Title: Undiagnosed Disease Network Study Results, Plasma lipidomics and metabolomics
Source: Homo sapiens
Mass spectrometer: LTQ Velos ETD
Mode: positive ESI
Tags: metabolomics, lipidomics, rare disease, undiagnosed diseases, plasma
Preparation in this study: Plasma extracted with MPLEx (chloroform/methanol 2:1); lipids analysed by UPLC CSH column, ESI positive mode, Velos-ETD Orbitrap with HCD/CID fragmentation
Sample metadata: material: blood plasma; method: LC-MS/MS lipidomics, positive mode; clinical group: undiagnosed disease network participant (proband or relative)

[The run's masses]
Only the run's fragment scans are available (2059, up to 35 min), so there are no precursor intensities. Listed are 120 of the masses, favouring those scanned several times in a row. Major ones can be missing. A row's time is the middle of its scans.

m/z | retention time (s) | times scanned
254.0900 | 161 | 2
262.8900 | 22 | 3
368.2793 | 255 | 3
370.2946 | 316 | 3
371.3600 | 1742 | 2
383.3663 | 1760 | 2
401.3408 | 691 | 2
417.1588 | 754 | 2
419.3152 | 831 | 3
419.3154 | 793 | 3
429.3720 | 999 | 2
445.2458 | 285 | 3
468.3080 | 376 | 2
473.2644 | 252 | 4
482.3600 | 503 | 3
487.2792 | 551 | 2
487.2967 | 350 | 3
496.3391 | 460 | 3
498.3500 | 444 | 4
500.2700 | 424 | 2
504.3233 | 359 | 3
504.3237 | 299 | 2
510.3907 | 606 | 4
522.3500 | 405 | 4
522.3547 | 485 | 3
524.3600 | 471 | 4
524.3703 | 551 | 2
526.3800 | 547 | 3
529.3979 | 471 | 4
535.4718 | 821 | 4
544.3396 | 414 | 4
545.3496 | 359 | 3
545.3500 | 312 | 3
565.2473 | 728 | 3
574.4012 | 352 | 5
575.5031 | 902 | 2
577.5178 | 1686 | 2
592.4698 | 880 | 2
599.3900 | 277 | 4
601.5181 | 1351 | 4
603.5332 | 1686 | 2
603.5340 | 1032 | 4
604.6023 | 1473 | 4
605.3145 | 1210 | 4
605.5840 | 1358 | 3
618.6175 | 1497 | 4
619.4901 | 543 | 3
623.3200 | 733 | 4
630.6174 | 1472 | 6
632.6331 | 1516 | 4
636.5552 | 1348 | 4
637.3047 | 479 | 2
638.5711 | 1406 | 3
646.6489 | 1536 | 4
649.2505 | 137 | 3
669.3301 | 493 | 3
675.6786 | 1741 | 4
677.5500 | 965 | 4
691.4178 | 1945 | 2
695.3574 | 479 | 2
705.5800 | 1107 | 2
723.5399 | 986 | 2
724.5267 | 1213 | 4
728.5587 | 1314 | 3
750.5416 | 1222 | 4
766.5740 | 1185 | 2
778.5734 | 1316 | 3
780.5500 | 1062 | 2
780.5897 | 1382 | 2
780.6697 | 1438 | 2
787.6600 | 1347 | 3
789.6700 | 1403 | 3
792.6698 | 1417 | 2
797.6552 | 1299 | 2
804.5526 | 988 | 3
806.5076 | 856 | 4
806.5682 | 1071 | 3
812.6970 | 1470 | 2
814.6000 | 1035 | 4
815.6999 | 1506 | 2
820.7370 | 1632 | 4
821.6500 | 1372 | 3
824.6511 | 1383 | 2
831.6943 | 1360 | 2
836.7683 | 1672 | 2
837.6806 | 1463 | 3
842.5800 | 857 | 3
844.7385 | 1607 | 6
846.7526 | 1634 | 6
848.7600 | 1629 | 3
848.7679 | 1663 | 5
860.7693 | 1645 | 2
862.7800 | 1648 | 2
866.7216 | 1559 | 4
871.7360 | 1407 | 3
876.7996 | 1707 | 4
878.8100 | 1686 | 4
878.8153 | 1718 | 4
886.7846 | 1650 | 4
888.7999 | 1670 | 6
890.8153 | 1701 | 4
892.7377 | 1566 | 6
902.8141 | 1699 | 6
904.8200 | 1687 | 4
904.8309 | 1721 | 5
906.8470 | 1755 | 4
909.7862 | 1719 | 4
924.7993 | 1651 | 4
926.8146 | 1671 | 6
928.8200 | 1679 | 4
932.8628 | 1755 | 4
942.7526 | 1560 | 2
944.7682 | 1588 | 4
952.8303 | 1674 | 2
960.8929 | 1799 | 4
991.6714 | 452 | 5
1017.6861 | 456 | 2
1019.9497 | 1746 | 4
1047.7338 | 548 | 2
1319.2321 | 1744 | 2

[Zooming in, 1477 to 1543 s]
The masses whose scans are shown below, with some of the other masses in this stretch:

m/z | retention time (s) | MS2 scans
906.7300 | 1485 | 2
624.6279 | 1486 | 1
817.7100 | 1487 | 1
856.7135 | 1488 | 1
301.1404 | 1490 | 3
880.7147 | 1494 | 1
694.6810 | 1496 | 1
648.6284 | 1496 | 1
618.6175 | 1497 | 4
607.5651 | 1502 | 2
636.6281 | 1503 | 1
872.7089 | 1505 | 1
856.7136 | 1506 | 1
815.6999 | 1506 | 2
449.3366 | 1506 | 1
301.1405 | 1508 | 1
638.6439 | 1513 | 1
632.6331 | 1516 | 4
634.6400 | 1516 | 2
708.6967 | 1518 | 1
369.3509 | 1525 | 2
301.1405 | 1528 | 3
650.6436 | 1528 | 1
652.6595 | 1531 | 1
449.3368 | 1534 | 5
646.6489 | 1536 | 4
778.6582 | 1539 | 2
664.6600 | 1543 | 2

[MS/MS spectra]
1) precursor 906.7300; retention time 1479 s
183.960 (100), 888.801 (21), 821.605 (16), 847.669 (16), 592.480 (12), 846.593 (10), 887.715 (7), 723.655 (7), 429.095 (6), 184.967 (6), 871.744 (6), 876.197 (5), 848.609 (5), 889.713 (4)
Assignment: Ion formula probably C54H101NO7P+. This scan alone may not settle the call. Some main peaks are unassigned, so the spectrum may be mixed.

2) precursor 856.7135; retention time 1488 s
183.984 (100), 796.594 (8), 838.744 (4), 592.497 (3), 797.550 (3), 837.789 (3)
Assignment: The ion is C50H99NO7P+. This scan alone may not settle the call. Some main peaks are unassigned, so the spectrum may be mixed.

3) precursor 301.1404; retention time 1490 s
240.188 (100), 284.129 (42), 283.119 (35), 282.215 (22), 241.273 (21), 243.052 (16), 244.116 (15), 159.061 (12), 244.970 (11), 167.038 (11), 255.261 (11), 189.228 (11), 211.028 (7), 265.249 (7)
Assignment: The ion is C16H22NaO4+. This ion alone may not settle the call. Some main peaks are unassigned, so the spectrum may be mixed.

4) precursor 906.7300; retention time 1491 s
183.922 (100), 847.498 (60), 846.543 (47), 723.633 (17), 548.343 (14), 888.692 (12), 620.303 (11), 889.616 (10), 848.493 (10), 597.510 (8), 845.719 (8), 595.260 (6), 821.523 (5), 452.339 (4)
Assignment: Ion formula probably C54H101NO7P+. This scan alone may not settle the call. Some main peaks are unassigned, so the spectrum may be mixed.

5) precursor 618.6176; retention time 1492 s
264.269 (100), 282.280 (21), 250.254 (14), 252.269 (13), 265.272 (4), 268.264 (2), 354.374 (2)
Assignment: ceramide; Cer 18:1;O2/23:0; C41H81NO3; [M+H-H2O]+.
Peak formulas, by exact mass: 250.254: C17H32N+; 252.269: C17H34N+; 264.269: C18H34N+; 282.280: C18H36NO+

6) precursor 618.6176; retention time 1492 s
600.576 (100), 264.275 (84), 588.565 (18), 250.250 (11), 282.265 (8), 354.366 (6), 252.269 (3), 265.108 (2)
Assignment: The ion is C41H80NO2+. This scan alone may not settle the call. Some main peaks are unassigned, so the spectrum may be mixed.

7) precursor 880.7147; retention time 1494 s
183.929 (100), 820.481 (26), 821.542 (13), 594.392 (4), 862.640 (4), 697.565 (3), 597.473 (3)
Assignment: Ion formula probably C52H99NO7P+. This scan alone may not settle the call. Some main peaks are unassigned, so the spectrum may be mixed.

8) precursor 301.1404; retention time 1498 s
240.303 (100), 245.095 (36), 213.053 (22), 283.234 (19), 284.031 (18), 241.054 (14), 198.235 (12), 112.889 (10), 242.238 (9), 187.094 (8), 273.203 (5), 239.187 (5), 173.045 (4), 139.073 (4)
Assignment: The ion is C16H22NaO4+. This ion alone may not settle the call. Some main peaks are unassigned, so the spectrum may be mixed.

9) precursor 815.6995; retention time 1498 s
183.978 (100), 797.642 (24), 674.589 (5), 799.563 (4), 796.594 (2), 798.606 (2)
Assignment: Ion formula probably C47H96N2O6P+.

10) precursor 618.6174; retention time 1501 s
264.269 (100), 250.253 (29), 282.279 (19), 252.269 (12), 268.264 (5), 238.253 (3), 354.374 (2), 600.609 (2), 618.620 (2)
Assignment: Lipid: Cer 18:1;O2/23:0 (C41H81NO3, [M+H-H2O]+).
Peak formulas, by exact mass: 250.253: C17H32N+; 252.269: C17H34N+; 264.269: C18H34N+; 268.264: C17H34NO+; 282.279: C18H36NO+; 618.620: precursor

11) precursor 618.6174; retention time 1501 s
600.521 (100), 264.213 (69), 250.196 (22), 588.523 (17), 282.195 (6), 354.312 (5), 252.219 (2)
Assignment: The ion is C41H80NO2+. This scan alone may not settle the call. Some main peaks are unassigned, so the spectrum may be mixed.

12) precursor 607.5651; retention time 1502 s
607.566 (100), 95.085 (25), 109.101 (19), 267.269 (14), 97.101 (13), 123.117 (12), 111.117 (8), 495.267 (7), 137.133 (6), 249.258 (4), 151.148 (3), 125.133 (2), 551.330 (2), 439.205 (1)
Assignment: The ion is C39H75O4+.
Peak formulas, by exact mass: 95.085: C7H11+; 97.101: C7H13+; 109.101: C8H13+; 111.117: C8H15+; 123.117: C9H15+; 125.133: C9H17+; 137.133: C10H17+; 151.148: C11H19+; 249.258: C18H33+; 267.269: C18H35O+; 607.566: precursor

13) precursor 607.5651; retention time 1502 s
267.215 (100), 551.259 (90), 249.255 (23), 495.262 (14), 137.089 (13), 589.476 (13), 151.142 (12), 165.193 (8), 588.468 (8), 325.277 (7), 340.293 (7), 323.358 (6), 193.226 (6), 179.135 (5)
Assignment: Ion formula probably C39H75O4+. This scan alone may not settle the call. Some main peaks are unassigned, so the spectrum may be mixed.

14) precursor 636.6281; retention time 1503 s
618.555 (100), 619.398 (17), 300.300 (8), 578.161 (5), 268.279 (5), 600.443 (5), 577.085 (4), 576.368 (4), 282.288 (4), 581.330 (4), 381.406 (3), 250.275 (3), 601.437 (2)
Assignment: Ion formula probably C41H82NO3+. Some main peaks are unassigned, so the spectrum may be mixed.

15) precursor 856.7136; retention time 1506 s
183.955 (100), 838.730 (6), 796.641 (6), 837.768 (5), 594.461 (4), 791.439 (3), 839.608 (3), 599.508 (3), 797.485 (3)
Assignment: Ion formula probably C50H99NO7P+. This scan alone may not settle the call.

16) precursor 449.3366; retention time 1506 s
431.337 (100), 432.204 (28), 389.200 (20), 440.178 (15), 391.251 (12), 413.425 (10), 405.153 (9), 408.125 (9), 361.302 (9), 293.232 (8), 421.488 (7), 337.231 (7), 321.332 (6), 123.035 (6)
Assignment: Ion formula probably C26H45N2O4+. This scan alone may not settle the call. Some main peaks are unassigned, so the spectrum may be mixed.

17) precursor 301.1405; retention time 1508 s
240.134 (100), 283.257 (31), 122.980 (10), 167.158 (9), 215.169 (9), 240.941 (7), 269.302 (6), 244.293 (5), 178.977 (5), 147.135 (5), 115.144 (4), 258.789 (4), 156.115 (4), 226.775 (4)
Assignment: The ion is C16H22NaO4+. This ion alone may not settle the call.

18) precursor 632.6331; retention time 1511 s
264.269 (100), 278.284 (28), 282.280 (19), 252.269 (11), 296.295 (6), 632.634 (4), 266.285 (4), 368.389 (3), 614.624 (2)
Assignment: Level 3: Cer 18:1;O2/24:0 | C42H83NO3 | [M+H-H2O]+.
Peak formulas, by exact mass: 252.269: C17H34N+; 264.269: C18H34N+; 278.284: C19H36N+; 282.280: C18H36NO+; 296.295: C19H38NO+; 632.634: precursor

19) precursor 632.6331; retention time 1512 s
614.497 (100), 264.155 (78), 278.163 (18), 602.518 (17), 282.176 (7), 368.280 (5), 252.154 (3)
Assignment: Ion formula probably C42H82NO2+. This scan alone may not settle the call. Some main peaks are unassigned, so the spectrum may be mixed.

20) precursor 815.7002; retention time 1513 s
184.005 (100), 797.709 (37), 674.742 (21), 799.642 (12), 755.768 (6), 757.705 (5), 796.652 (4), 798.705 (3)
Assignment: Ion formula probably C47H96N2O6P+.

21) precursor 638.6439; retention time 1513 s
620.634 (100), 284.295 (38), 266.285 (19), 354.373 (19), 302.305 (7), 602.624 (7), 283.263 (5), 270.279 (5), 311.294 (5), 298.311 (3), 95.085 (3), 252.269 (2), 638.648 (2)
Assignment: Likely the lipid Cer 41:0;O2 (C41H83NO3, [M+H]+).
Peak formulas, by exact mass: 266.285: C18H36N+; 270.279: C17H36NO+; 283.263: C18H35O2+; 284.295: C18H38NO+; 302.305: C18H40NO2+; 311.294: C20H39O2+; 354.373: C23H48NO+; 602.624: C41H80NO+ loss of 2 H2O; 620.634: C41H82NO2+ loss of H2O; 638.648: precursor

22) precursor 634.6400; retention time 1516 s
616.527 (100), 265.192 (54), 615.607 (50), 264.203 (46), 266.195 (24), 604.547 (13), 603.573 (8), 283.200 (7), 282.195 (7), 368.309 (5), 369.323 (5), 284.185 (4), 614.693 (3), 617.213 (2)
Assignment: Ion formula probably C42H82NO2+. The selected precursor is its M+2 isotope peak.

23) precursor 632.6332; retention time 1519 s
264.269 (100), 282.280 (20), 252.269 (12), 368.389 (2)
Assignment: Cer 18:1;O2/24:0, C42H83NO3, [M+H-H2O]+; ceramide by its class-specific fragments.
Peak formulas, by exact mass: 252.269: C17H34N+; 264.269: C18H34N+; 282.280: C18H36NO+

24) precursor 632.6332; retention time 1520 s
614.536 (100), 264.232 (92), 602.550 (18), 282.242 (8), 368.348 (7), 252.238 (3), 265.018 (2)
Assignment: The ion is C42H82NO2+. This scan alone may not settle the call. Some main peaks are unassigned, so the spectrum may be mixed.

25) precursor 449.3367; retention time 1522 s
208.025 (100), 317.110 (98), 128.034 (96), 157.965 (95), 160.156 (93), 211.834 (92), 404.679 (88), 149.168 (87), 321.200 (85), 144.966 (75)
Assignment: Ion formula probably C26H45N2O4+. This scan alone may not settle the call.

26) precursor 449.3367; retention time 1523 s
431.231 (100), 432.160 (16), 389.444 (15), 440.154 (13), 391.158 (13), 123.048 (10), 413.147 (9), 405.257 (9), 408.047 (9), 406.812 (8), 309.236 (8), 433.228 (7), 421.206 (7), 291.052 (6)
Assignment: Ion formula probably C26H45N2O4+. This scan alone may not settle the call. Some main peaks are unassigned, so the spectrum may be mixed.

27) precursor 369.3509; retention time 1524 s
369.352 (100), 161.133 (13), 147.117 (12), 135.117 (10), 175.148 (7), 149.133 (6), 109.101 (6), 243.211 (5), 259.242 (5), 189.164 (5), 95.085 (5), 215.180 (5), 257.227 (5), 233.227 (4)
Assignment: The ion is C27H45+. Class: Steroids and steroid derivatives.
Peak formulas, by exact mass: 95.085: C7H11+; 109.101: C8H13+; 135.117: C10H15+; 147.117: C11H15+; 149.133: C11H17+; 161.133: C12H17+; 175.148: C13H19+; 189.164: C14H21+; 215.180: C16H23+; 233.227: C17H29+; 243.211: C18H27+; 257.227: C19H29+; 259.242: C19H31+; 369.352: precursor

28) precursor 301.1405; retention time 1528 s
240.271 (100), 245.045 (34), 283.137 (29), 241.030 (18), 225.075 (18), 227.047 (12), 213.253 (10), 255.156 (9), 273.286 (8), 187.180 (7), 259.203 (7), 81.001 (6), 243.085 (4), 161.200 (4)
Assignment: Ion formula probably C16H22NaO4+. This scan alone may not settle the call. Some main peaks are unassigned, so the spectrum may be mixed.

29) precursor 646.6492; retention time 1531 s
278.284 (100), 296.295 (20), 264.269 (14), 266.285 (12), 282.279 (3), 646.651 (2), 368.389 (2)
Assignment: The ion is C43H84NO2+.
Peak formulas, by exact mass: 264.269: C18H34N+; 266.285: C18H36N+; 278.284: C19H36N+; 296.295: C19H38NO+; 646.651: precursor

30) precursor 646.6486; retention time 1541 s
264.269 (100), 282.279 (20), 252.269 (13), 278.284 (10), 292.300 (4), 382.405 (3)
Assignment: [M+H-H2O]+ of Cer 18:1;O2/25:0, C43H85NO3 (rule-based lipid annotation). Double-bond positions are not determined.
Peak formulas, by exact mass: 252.269: C17H34N+; 264.269: C18H34N+; 278.284: C19H36N+; 282.279: C18H36NO+

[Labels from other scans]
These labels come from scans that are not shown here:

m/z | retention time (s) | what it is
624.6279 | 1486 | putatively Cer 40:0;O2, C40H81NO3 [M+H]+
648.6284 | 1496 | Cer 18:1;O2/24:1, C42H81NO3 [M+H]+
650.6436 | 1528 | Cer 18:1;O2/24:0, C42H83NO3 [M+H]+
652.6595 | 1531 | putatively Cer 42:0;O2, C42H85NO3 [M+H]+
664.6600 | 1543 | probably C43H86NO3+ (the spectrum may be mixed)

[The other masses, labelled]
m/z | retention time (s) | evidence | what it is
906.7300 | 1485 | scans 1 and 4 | tentatively C54H101NO7P+ (the spectrum may be mixed)
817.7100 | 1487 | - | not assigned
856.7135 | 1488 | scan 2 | probably C50H99NO7P+ (the spectrum may be mixed)
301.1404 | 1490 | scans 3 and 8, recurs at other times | probably C16H22NaO4+ (the spectrum may be mixed) (perhaps background, or a peak's tail)
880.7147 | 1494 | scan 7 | tentatively C52H99NO7P+ (the spectrum may be mixed)
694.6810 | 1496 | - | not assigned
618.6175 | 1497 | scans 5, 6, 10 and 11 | Cer 18:1;O2/23:0, C41H81NO3 [M+H-H2O]+
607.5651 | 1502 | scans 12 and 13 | C39H75O4+
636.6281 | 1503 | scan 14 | tentatively C41H82NO3+ (the spectrum may be mixed)
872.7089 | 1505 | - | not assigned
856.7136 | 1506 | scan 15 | tentatively C50H99NO7P+
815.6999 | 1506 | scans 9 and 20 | tentatively C47H96N2O6P+
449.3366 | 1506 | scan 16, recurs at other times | tentatively C26H45N2O4+ (the spectrum may be mixed) (perhaps background, or a peak's tail)
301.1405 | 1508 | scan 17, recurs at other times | probably C16H22NaO4+ (perhaps background, or a peak's tail)
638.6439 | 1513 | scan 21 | likely Cer 41:0;O2, C41H83NO3 [M+H]+
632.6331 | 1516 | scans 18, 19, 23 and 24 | Cer 18:1;O2/24:0, C42H83NO3 [M+H-H2O]+
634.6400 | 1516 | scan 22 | perhaps an isotope peak of C42H82NO2+
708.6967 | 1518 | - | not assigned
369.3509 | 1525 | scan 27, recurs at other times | C27H45+ (perhaps background, or a peak's tail)
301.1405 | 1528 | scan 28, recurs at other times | tentatively C16H22NaO4+ (the spectrum may be mixed) (perhaps background, or a peak's tail)
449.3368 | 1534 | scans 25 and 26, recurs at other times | tentatively C26H45N2O4+ (perhaps background, or a peak's tail)
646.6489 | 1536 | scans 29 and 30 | Cer 18:1;O2/25:0, C43H85NO3 [M+H-H2O]+
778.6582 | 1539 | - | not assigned